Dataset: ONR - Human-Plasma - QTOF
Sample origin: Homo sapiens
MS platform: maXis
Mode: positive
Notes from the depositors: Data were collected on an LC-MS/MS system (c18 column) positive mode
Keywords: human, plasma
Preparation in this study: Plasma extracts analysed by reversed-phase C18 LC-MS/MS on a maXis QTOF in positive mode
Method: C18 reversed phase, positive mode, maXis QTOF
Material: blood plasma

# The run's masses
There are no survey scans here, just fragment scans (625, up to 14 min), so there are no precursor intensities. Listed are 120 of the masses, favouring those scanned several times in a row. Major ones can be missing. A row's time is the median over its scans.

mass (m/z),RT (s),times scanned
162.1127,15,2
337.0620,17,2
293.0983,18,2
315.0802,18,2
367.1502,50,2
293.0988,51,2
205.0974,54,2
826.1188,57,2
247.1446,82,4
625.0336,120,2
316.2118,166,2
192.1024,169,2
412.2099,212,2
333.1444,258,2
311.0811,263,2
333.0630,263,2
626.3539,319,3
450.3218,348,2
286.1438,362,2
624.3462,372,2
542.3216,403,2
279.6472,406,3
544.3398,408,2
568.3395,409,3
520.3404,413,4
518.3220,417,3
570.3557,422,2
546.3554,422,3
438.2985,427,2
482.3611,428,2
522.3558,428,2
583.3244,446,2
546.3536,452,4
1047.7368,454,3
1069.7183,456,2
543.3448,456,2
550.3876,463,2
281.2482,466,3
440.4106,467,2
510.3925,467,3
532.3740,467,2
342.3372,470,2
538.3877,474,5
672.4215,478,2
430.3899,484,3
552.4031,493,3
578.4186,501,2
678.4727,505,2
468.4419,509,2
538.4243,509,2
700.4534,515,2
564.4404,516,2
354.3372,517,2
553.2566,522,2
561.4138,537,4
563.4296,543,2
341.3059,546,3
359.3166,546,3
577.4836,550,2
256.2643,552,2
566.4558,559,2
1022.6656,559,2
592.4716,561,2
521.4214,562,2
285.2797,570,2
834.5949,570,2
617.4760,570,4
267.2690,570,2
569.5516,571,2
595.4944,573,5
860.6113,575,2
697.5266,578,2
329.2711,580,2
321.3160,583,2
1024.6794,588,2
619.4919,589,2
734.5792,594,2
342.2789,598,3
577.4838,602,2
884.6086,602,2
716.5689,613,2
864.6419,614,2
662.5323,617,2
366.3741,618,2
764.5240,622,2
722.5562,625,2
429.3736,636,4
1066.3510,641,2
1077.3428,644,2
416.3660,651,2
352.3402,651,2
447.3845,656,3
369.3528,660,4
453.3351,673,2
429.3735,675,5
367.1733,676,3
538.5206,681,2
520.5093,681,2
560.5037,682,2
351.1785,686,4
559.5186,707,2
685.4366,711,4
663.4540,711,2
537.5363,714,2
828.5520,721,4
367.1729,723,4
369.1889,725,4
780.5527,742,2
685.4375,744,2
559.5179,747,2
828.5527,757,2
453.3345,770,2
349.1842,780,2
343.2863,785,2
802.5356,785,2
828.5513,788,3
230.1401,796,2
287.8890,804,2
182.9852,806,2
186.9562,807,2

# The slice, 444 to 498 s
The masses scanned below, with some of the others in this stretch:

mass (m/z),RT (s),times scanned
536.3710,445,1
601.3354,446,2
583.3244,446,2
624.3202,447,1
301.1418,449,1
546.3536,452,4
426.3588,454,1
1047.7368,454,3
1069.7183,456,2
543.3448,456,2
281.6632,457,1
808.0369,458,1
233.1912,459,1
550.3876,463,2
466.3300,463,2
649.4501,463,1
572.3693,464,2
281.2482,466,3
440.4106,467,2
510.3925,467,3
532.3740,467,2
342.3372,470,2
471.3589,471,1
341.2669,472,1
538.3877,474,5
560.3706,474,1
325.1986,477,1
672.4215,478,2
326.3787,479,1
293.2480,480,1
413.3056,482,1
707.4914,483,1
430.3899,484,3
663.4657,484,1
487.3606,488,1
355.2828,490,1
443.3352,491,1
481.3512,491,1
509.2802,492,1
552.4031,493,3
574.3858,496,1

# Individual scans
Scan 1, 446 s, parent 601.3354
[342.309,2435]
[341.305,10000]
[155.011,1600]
Likely the lipid LPI 18:0 (C27H53O12P, [M+H]+). (p = 0.78).
Fragment ions:
- 155.011: C3H8O5P+
- 341.305: C21H41O3+

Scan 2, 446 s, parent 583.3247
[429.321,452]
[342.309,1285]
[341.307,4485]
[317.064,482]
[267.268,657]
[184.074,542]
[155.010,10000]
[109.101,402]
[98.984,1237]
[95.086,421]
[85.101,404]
Likely the lipid LPI 18:0 (C27H53O12P, [M+H-H2O]+). (p = 0.78).
Fragment ions:
- 85.101: C6H13+
- 95.086: C7H11+
- 98.984: H4O4P+
- 109.101: C8H13+
- 155.010: C3H8O5P+
- 317.064: C9H18O10P+
- 341.307: C21H41O3+

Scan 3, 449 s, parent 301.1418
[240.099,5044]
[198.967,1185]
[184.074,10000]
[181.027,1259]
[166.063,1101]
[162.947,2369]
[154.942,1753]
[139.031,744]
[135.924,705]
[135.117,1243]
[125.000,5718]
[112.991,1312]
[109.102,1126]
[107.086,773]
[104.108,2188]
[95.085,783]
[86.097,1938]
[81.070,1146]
By mass alone: 135.117 C10H15+, 109.102 C8H13+, 107.086 C8H11+, 104.108 C5H14NO+, 86.097 C5H12N+, 81.070 C6H9+. Often a marker: 104.108 (choline); isomers are possible.

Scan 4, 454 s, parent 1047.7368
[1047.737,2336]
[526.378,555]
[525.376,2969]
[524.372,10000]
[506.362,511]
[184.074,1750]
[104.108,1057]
Ion formula C52H109N2O14P2+; adduct and structure open. Some main peaks are unassigned, so the spectrum may be mixed.

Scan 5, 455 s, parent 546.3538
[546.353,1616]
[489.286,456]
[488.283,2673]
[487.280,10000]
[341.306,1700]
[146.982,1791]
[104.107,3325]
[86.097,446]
Lipid LPC 18:0 (C26H54NO7P, [M+Na]+), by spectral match. Compound class: lysophosphatidylcholine.
Fragment ions:
- 86.097: C5H12N+
- 104.107: C5H14NO+
- 146.982: C2H5NaO4P+
- 341.306: C21H41O3+
- 487.280: C23H45NaO7P+ (C3H9N lost)
- 546.353: C26H54NNaO7P+ precursor

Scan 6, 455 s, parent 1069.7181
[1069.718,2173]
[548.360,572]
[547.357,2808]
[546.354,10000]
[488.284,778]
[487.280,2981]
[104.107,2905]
Appears at about the same time as scan 5, and the two masses fit one molecule, C26H54NO7P, as [M+Na]+ there and [2M+Na]+ here. The ion is then C52H108N2NaO14P2+.

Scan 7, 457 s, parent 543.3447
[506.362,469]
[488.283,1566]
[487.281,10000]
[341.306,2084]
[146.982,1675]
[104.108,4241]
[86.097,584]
By mass alone: 104.108 C5H14NO+, 86.097 C5H12N+. Often a marker: 104.108 (choline); isomers are possible.

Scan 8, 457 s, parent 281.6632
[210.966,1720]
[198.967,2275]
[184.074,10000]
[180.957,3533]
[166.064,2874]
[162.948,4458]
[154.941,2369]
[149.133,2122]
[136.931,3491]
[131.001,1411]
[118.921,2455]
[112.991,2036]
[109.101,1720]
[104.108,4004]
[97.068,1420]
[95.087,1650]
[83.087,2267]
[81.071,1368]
No annotation.

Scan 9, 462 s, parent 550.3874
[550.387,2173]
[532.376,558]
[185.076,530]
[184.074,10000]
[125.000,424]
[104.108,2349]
lysophosphatidylcholine; LPC 20:1; C28H56NO7P; [M+H]+.
Fragment ions:
- 104.108: C5H14NO+
- 125.000: C2H6O4P+
- 532.376: C28H55NO6P+ (H2O lost)
- 550.387: C28H57NO7P+ precursor

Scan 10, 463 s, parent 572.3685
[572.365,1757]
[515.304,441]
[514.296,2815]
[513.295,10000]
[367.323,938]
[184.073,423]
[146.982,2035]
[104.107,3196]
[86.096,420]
Appears at about the same time as scan 9, and the two masses fit one molecule, C28H56NO7P, as [M+H]+ there and [M+Na]+ here. The ion is then C28H56NNaO7P+.

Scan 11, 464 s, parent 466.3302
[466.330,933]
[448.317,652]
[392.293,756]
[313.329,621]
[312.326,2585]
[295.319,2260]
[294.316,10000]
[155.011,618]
Likely formula C23H48NO6P ([M+H]+, ion C23H49NO6P+). (p = 0.98). Class: Glycerophospholipids.
Ranked candidates for C23H48NO6P [M+H]+:
- CCCCCCCCC=CCCCCCCCCNCCOP(=O)(O)OCC(O)CO (in silico): 9%
- not listed: 91%
Fragment ions:
- 155.011: C3H8O5P+
- 294.316: C20H40N+
- 392.293: C20H43NO4P+ (C3H6O2 lost)
- 466.330: C23H49NO6P+ precursor

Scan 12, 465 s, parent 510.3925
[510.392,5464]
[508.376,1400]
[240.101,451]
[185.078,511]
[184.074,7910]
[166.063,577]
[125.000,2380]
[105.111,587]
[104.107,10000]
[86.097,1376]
Lipid LPC O-18:0 (C26H56NO6P, [M+H]+), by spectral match. Class: ether lysophosphatidylcholine.
Fragment ions:
- 86.097: C5H12N+
- 104.107: C5H14NO+
- 125.000: C2H6O4P+
- 166.063: C5H13NO3P+
- 510.392: C26H57NO6P+ precursor

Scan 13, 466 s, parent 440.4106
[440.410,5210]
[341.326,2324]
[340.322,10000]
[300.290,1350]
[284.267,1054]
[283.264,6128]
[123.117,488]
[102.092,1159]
Likely formula C27H53NO3 ([M+H]+, ion C27H54NO3+). (p = 0.94).
Ranked candidates for C27H53NO3 [M+H]+:
- CCCCCCCCCCCCCCCC(=O)OCCN1C(C)(C)CC(O)CC1(C)C (in silico): 20%
- not listed: 80%
Fragment ions:
- 102.092: C5H12NO+
- 123.117: C9H15+
- 283.264: C18H35O2+
- 300.290: C18H38NO2+
- 340.322: C21H42NO2+
- 440.410: C27H54NO3+ precursor

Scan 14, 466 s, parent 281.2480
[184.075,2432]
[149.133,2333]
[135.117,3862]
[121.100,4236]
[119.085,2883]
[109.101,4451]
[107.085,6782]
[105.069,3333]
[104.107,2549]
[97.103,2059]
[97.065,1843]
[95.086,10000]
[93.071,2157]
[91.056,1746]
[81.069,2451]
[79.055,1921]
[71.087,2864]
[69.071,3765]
Tentatively the lipid FA 18:2 (C18H32O2, [M+H]+). This scan alone may not settle the call. (p = 0.52).
Fragment ions:
- 69.071: C5H9+
- 71.087: C5H11+
- 79.055: C6H7+
- 95.086: C7H11+
- 97.065: C6H9O+
- 107.085: C8H11+
- 109.101: C8H13+
- 119.085: C9H11+
- 135.117: C10H15+
- 149.133: C11H17+

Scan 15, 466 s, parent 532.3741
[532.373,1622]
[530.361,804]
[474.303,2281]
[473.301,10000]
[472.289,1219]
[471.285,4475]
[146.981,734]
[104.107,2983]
Appears at about the same time as scan 12, and together they fit one molecule, C26H56NO6P, as [M+H]+ there and [M+Na]+ here. Tentatively the lipid LPC O-18:0 (C26H56NO6P, [M+Na]+). (p = 0.66).
Fragment ions:
- 104.107: C5H14NO+
- 473.301: C23H47NaO6P+ (C3H9N lost)
- 532.373: C26H56NNaO6P+ precursor

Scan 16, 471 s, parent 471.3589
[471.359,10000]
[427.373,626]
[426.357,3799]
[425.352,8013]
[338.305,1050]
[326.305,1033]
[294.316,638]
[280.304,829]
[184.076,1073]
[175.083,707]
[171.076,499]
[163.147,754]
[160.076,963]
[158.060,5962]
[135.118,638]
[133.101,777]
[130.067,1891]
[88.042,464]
By mass alone: 135.118 C10H15+, 133.101 C10H13+.

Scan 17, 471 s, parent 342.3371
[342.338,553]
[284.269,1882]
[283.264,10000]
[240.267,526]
Tentatively hexadecanoylcholine, CCCCCCCCCCCCCCCC(=O)OCC[N+](C)(C)C or a related isomer (C21H44NO2, [M]+). (p = 0.66). Class: Organonitrogen compounds.
Fragment ions:
- 283.264: C18H35O2+ (C3H9N lost)
- 342.338: C21H44NO2+ precursor

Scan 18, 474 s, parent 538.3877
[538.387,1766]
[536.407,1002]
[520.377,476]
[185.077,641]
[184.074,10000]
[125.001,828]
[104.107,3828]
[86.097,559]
Level 3: LPC 19:0 | C27H56NO7P | [M+H]+.
Fragment ions:
- 86.097: C5H12N+
- 104.107: C5H14NO+
- 125.001: C2H6O4P+
- 520.377: C27H55NO6P+ (H2O lost)
- 538.387: C27H57NO7P+ precursor

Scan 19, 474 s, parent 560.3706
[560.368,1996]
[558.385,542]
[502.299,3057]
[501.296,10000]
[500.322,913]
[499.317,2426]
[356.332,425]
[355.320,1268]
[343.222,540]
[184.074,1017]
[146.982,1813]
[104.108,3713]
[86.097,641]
Elutes with scan 18, and together they fit one molecule, C27H56NO7P, as [M+H]+ there and [M+Na]+ here. Tentatively the lipid LPC 19:0 (C27H56NO7P, [M+Na]+). (p = 0.55).
Fragment ions:
- 86.097: C5H12N+
- 104.108: C5H14NO+
- 146.982: C2H5NaO4P+
- 356.332: C25H42N+
- 499.317: C25H49NaO6P+ (C2H7NO lost)
- 501.296: C24H47NaO7P+ (C3H9N lost)
- 560.368: C27H56NNaO7P+ precursor

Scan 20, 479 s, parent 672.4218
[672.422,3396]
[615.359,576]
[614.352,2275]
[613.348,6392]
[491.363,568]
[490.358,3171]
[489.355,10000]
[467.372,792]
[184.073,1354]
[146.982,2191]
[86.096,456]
[M+Na]+ of PC 25:1;O, C33H64NO9P. (p = 0.98).
Fragment ions:
- 146.982: C2H5NaO4P+
- 467.372: C26H52NaO5+
- 489.355: C28H50NaO5+
- 613.348: C30H55NaO9P+ (C3H9N lost)
- 672.422: C33H64NNaO9P+ precursor

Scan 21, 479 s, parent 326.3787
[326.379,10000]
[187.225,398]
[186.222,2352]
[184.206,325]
[M]+ of C22H48N: Didecyl-dimethylammonium, CCCCCCCCCC[N+](C)(C)CCCCCCCCCC, or an isomer much like it. (p = 0.96). Class: Organonitrogen compounds.
Fragment ions:
- 184.206: C12H26N+
- 186.222: C12H28N+
- 326.379: C22H48N+ precursor

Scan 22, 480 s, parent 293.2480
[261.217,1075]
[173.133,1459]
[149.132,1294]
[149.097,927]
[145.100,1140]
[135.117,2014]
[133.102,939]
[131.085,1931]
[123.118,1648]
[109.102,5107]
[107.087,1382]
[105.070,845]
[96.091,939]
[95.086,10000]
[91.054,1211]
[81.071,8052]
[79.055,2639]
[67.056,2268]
Tentatively the lipid FA 18:3 methyl ester (C19H32O2, [M+H]+). (p = 0.52).
Fragment ions:
- 79.055: C6H7+
- 81.071: C6H9+
- 91.054: C7H7+
- 95.086: C7H11+
- 105.070: C8H9+
- 107.087: C8H11+
- 109.102: C8H13+
- 123.118: C9H15+
- 133.102: C10H13+
- 135.117: C10H15+
- 149.097: C10H13O+

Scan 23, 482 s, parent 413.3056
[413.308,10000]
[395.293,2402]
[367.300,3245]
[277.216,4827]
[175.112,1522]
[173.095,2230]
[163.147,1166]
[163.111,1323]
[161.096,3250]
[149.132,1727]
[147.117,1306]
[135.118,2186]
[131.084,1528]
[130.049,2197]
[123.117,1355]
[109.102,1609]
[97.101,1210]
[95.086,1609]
Ion formula C27H41O3+; adduct and structure open. (p = 1.00). Class: Steroids and steroid derivatives.
Ranked candidates:
- CC(CCCC(C)C1CCC2C3C=CC4=CC(=O)CCC4(C)C3CCC12C)C(=O)O as [M+H]+ (in silico): 13%
- 3beta-hydroxycholest-5-en-7-one-26-oate, CC(CCCC(C)C1CCC2C3C(=O)C=C4CC(O)CCC4(C)C3CCC12C)C(=O)O as [M+H-H2O]+: 12%
- not listed: 75%
Fragment ions:
- 95.086: C7H11+
- 109.102: C8H13+
- 123.117: C9H15+
- 135.118: C10H15+
- 147.117: C11H15+
- 161.096: C11H13O+
- 175.112: C12H15O+
- 277.216: C18H29O2+
- 367.300: C26H39O+ (CH2O2 lost)
- 413.308: C27H41O3+ precursor

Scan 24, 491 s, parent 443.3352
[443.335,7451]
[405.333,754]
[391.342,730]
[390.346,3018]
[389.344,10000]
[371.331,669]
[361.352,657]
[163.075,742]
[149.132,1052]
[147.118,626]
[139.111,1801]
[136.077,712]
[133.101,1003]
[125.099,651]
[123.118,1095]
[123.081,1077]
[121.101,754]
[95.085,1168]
By mass alone: 147.118 C11H15+, 123.118 C9H15+, 123.081 C8H11O+, 95.085 C7H11+.

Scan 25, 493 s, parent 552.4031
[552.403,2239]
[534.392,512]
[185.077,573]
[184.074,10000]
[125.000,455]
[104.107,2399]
LPC 20:0, C28H58NO7P, [M+H]+; lysophosphatidylcholine by its class-specific fragments.
Fragment ions:
- 104.107: C5H14NO+
- 125.000: C2H6O4P+
- 534.392: C28H57NO6P+ (H2O lost)
- 552.403: C28H59NO7P+ precursor

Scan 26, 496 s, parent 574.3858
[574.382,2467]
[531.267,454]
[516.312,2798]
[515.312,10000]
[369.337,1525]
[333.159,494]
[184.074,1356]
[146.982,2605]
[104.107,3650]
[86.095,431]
Appears at about the same time as scan 25, and together they fit one molecule, C28H58NO7P, as [M+H]+ there and [M+Na]+ here. The ion is then C28H58NNaO7P+.
Fragment ions:
- 104.107: C5H14NO+
- 146.982: C2H5NaO4P+
- 369.337: C23H45O3+
- 515.312: C25H49NaO7P+ (C3H9N lost)
- 574.382: C28H58NNaO7P+ precursor

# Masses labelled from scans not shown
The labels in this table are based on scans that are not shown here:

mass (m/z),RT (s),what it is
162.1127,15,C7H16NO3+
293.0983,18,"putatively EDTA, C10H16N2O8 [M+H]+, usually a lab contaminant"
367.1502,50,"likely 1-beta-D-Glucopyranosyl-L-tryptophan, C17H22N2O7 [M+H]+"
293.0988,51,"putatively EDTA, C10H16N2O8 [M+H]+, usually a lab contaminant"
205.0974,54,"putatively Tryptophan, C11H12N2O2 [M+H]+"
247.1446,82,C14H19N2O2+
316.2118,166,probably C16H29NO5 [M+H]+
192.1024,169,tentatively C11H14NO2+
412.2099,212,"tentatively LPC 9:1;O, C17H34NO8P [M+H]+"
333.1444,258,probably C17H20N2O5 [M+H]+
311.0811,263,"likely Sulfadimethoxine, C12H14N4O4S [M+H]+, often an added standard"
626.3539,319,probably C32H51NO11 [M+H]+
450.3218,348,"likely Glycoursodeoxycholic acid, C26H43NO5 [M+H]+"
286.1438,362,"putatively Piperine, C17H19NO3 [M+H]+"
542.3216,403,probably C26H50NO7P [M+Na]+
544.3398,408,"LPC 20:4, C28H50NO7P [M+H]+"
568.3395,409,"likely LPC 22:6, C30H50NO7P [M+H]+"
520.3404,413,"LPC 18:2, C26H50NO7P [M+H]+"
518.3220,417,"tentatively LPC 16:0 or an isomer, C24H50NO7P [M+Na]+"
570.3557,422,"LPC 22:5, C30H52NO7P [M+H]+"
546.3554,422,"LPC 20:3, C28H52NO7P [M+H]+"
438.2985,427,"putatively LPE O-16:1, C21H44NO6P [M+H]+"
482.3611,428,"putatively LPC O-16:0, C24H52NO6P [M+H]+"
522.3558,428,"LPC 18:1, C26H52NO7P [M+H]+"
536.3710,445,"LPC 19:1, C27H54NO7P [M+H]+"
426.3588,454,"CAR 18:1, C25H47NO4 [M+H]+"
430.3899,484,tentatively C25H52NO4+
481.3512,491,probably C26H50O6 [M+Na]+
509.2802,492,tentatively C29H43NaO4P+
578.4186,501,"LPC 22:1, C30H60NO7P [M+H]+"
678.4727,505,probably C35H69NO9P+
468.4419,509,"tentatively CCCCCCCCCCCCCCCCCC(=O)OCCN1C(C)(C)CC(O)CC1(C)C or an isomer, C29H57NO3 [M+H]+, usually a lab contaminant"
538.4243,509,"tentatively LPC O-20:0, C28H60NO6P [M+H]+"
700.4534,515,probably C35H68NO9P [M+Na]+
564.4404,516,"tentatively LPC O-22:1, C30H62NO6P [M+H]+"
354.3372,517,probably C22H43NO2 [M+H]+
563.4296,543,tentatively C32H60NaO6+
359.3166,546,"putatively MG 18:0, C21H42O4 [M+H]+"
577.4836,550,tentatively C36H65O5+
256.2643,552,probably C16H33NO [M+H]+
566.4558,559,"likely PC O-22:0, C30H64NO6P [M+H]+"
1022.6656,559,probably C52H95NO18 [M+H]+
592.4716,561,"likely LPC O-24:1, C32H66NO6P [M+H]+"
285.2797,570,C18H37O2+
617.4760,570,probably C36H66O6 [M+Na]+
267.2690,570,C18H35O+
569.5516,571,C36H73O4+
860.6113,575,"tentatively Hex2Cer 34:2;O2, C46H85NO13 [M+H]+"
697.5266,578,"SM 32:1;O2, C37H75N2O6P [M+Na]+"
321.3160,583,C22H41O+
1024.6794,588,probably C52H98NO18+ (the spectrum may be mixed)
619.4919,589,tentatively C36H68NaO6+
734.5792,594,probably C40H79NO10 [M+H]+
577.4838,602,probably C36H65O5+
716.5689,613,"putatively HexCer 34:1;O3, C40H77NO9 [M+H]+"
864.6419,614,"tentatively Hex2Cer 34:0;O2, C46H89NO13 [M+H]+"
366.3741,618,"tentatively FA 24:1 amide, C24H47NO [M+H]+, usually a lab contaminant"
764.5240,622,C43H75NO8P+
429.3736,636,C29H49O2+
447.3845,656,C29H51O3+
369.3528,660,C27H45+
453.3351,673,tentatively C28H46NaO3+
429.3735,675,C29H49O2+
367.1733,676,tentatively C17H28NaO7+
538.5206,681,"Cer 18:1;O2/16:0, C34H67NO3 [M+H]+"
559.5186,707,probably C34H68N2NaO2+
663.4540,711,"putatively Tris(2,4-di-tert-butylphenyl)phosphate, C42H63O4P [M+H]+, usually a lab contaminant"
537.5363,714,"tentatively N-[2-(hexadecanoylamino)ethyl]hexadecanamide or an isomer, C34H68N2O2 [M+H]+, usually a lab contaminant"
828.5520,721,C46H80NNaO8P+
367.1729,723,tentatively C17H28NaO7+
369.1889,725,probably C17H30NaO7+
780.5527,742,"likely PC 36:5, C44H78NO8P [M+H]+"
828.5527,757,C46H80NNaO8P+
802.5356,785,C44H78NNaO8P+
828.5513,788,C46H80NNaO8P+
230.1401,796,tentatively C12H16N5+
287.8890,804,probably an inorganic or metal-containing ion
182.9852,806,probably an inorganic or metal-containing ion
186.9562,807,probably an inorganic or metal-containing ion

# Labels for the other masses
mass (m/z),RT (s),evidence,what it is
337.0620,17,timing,"probably [M+2Na-H]+ of the molecule that gives 293.0983 (putatively EDTA), usually a lab contaminant"
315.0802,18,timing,"probably [M+Na]+ of the molecule that gives 293.0983 (putatively EDTA), usually a lab contaminant"
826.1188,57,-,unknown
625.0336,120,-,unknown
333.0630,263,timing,"probably [M+Na]+ of the molecule that gives 311.0811 (likely Sulfadimethoxine), often an added standard"
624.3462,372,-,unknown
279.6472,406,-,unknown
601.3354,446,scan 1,"likely LPI 18:0, C27H53O12P [M+H]+"
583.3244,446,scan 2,"likely LPI 18:0, C27H53O12P [M+H-H2O]+"
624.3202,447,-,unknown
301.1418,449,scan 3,unknown
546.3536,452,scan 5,"putatively LPC 18:0, C26H54NO7P [M+Na]+"
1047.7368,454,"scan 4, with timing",probably [2M+H]+ of the molecule that gives 546.3536 (putatively LPC 18:0)
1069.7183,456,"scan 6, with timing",probably [2M+Na]+ of the molecule that gives 546.3536 (putatively LPC 18:0)
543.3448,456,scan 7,unknown
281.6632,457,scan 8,unknown
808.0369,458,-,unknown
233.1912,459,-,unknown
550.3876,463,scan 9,"LPC 20:1, C28H56NO7P [M+H]+"
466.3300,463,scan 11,probably C23H48NO6P [M+H]+
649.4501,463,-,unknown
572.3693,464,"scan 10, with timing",probably [M+Na]+ of the molecule that gives 550.3876 (LPC 20:1)
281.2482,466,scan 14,"tentatively FA 18:2, C18H32O2 [M+H]+"
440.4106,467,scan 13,probably C27H53NO3 [M+H]+
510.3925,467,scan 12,"putatively LPC O-18:0, C26H56NO6P [M+H]+"
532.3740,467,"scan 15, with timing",probably [M+Na]+ of the molecule that gives 510.3925 (putatively LPC O-18:0)
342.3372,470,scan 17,"tentatively hexadecanoylcholine or an isomer, C21H44NO2 [M]+"
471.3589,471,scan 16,unknown
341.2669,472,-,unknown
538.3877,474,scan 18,"LPC 19:0, C27H56NO7P [M+H]+"
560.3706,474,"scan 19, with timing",probably [M+Na]+ of the molecule that gives 538.3877 (LPC 19:0)
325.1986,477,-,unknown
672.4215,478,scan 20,"PC 25:1;O, C33H64NO9P [M+Na]+"
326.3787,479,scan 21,"Didecyl-dimethylammonium or an isomer, C22H48N [M]+, usually a lab contaminant"
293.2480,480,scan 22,"tentatively FA 18:3 methyl ester, C19H32O2 [M+H]+"
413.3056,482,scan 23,C27H41O3+
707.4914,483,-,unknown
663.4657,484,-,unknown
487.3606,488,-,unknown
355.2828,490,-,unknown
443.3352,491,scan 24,unknown
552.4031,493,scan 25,"LPC 20:0, C28H58NO7P [M+H]+"
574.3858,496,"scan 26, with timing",probably [M+Na]+ of the molecule that gives 552.4031 (LPC 20:0)
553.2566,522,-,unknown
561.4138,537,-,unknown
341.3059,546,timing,probably [M+H-H2O]+ of the molecule that gives 359.3166 (putatively MG 18:0)
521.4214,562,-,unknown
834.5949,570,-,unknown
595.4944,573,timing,probably [M+H]+ of the molecule that gives 617.4760 (C36H66O6)
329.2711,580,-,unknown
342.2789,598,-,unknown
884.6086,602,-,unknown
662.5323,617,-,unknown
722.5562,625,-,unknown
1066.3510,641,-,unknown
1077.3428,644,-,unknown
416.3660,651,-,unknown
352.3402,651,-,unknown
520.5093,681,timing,probably [M+H-H2O]+ of the molecule that gives 538.5206 (Cer 18:1;O2/16:0)
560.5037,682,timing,probably [M+Na]+ of the molecule that gives 538.5206 (Cer 18:1;O2/16:0)
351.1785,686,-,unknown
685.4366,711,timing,"probably [M+Na]+ of the molecule that gives 663.4540 (putatively Tris(2,4-di-tert-butylphenyl)phosphate), usually a lab contaminant"
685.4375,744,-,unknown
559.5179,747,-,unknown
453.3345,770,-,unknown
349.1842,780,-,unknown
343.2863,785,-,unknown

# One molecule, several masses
- At 18 s, 3 masses probably come from one molecule, putatively EDTA (C10H16N2O8), usually a lab contaminant: 293.0983 [M+H]+, 315.0802 [M+Na]+ and 337.0620 [M+2Na-H]+.
- At 263 s, 2 masses probably come from one molecule, likely Sulfadimethoxine (C12H14N4O4S), often an added standard: 311.0811 [M+H]+ and 333.0630 [M+Na]+.
- At 452 s, 3 masses probably come from one molecule, putatively LPC 18:0 (C26H54NO7P): 546.3536 [M+Na]+, 1047.7368 [2M+H]+ and 1069.7183 [2M+Na]+.
- At 463 s, 2 masses probably come from one molecule, LPC 20:1 (C28H56NO7P): 550.3876 [M+H]+ and 572.3693 [M+Na]+.
- At 467 s, 2 masses probably come from one molecule, putatively LPC O-18:0 (C26H56NO6P): 510.3925 [M+H]+ and 532.3740 [M+Na]+.
- At 474 s, 2 masses probably come from one molecule, LPC 19:0 (C27H56NO7P): 538.3877 [M+H]+ and 560.3706 [M+Na]+.
- At 493 s, 2 masses probably come from one molecule, LPC 20:0 (C28H58NO7P): 552.4031 [M+H]+ and 574.3858 [M+Na]+.
- At 546 s, 2 masses probably come from one molecule, putatively MG 18:0 (C21H42O4): 359.3166 [M+H]+ and 341.3059 [M+H-H2O]+.
- At 570 s, 2 masses probably come from one molecule, C36H66O6: 617.4760 [M+Na]+ and 595.4944 [M+H]+.
- At 681 s, 3 masses probably come from one molecule, Cer 18:1;O2/16:0 (C34H67NO3): 538.5206 [M+H]+, 560.5037 [M+Na]+ and 520.5093 [M+H-H2O]+.
- At 711 s, 2 masses probably come from one molecule, putatively Tris(2,4-di-tert-butylphenyl)phosphate (C42H63O4P), usually a lab contaminant: 663.4540 [M+H]+ and 685.4366 [M+Na]+.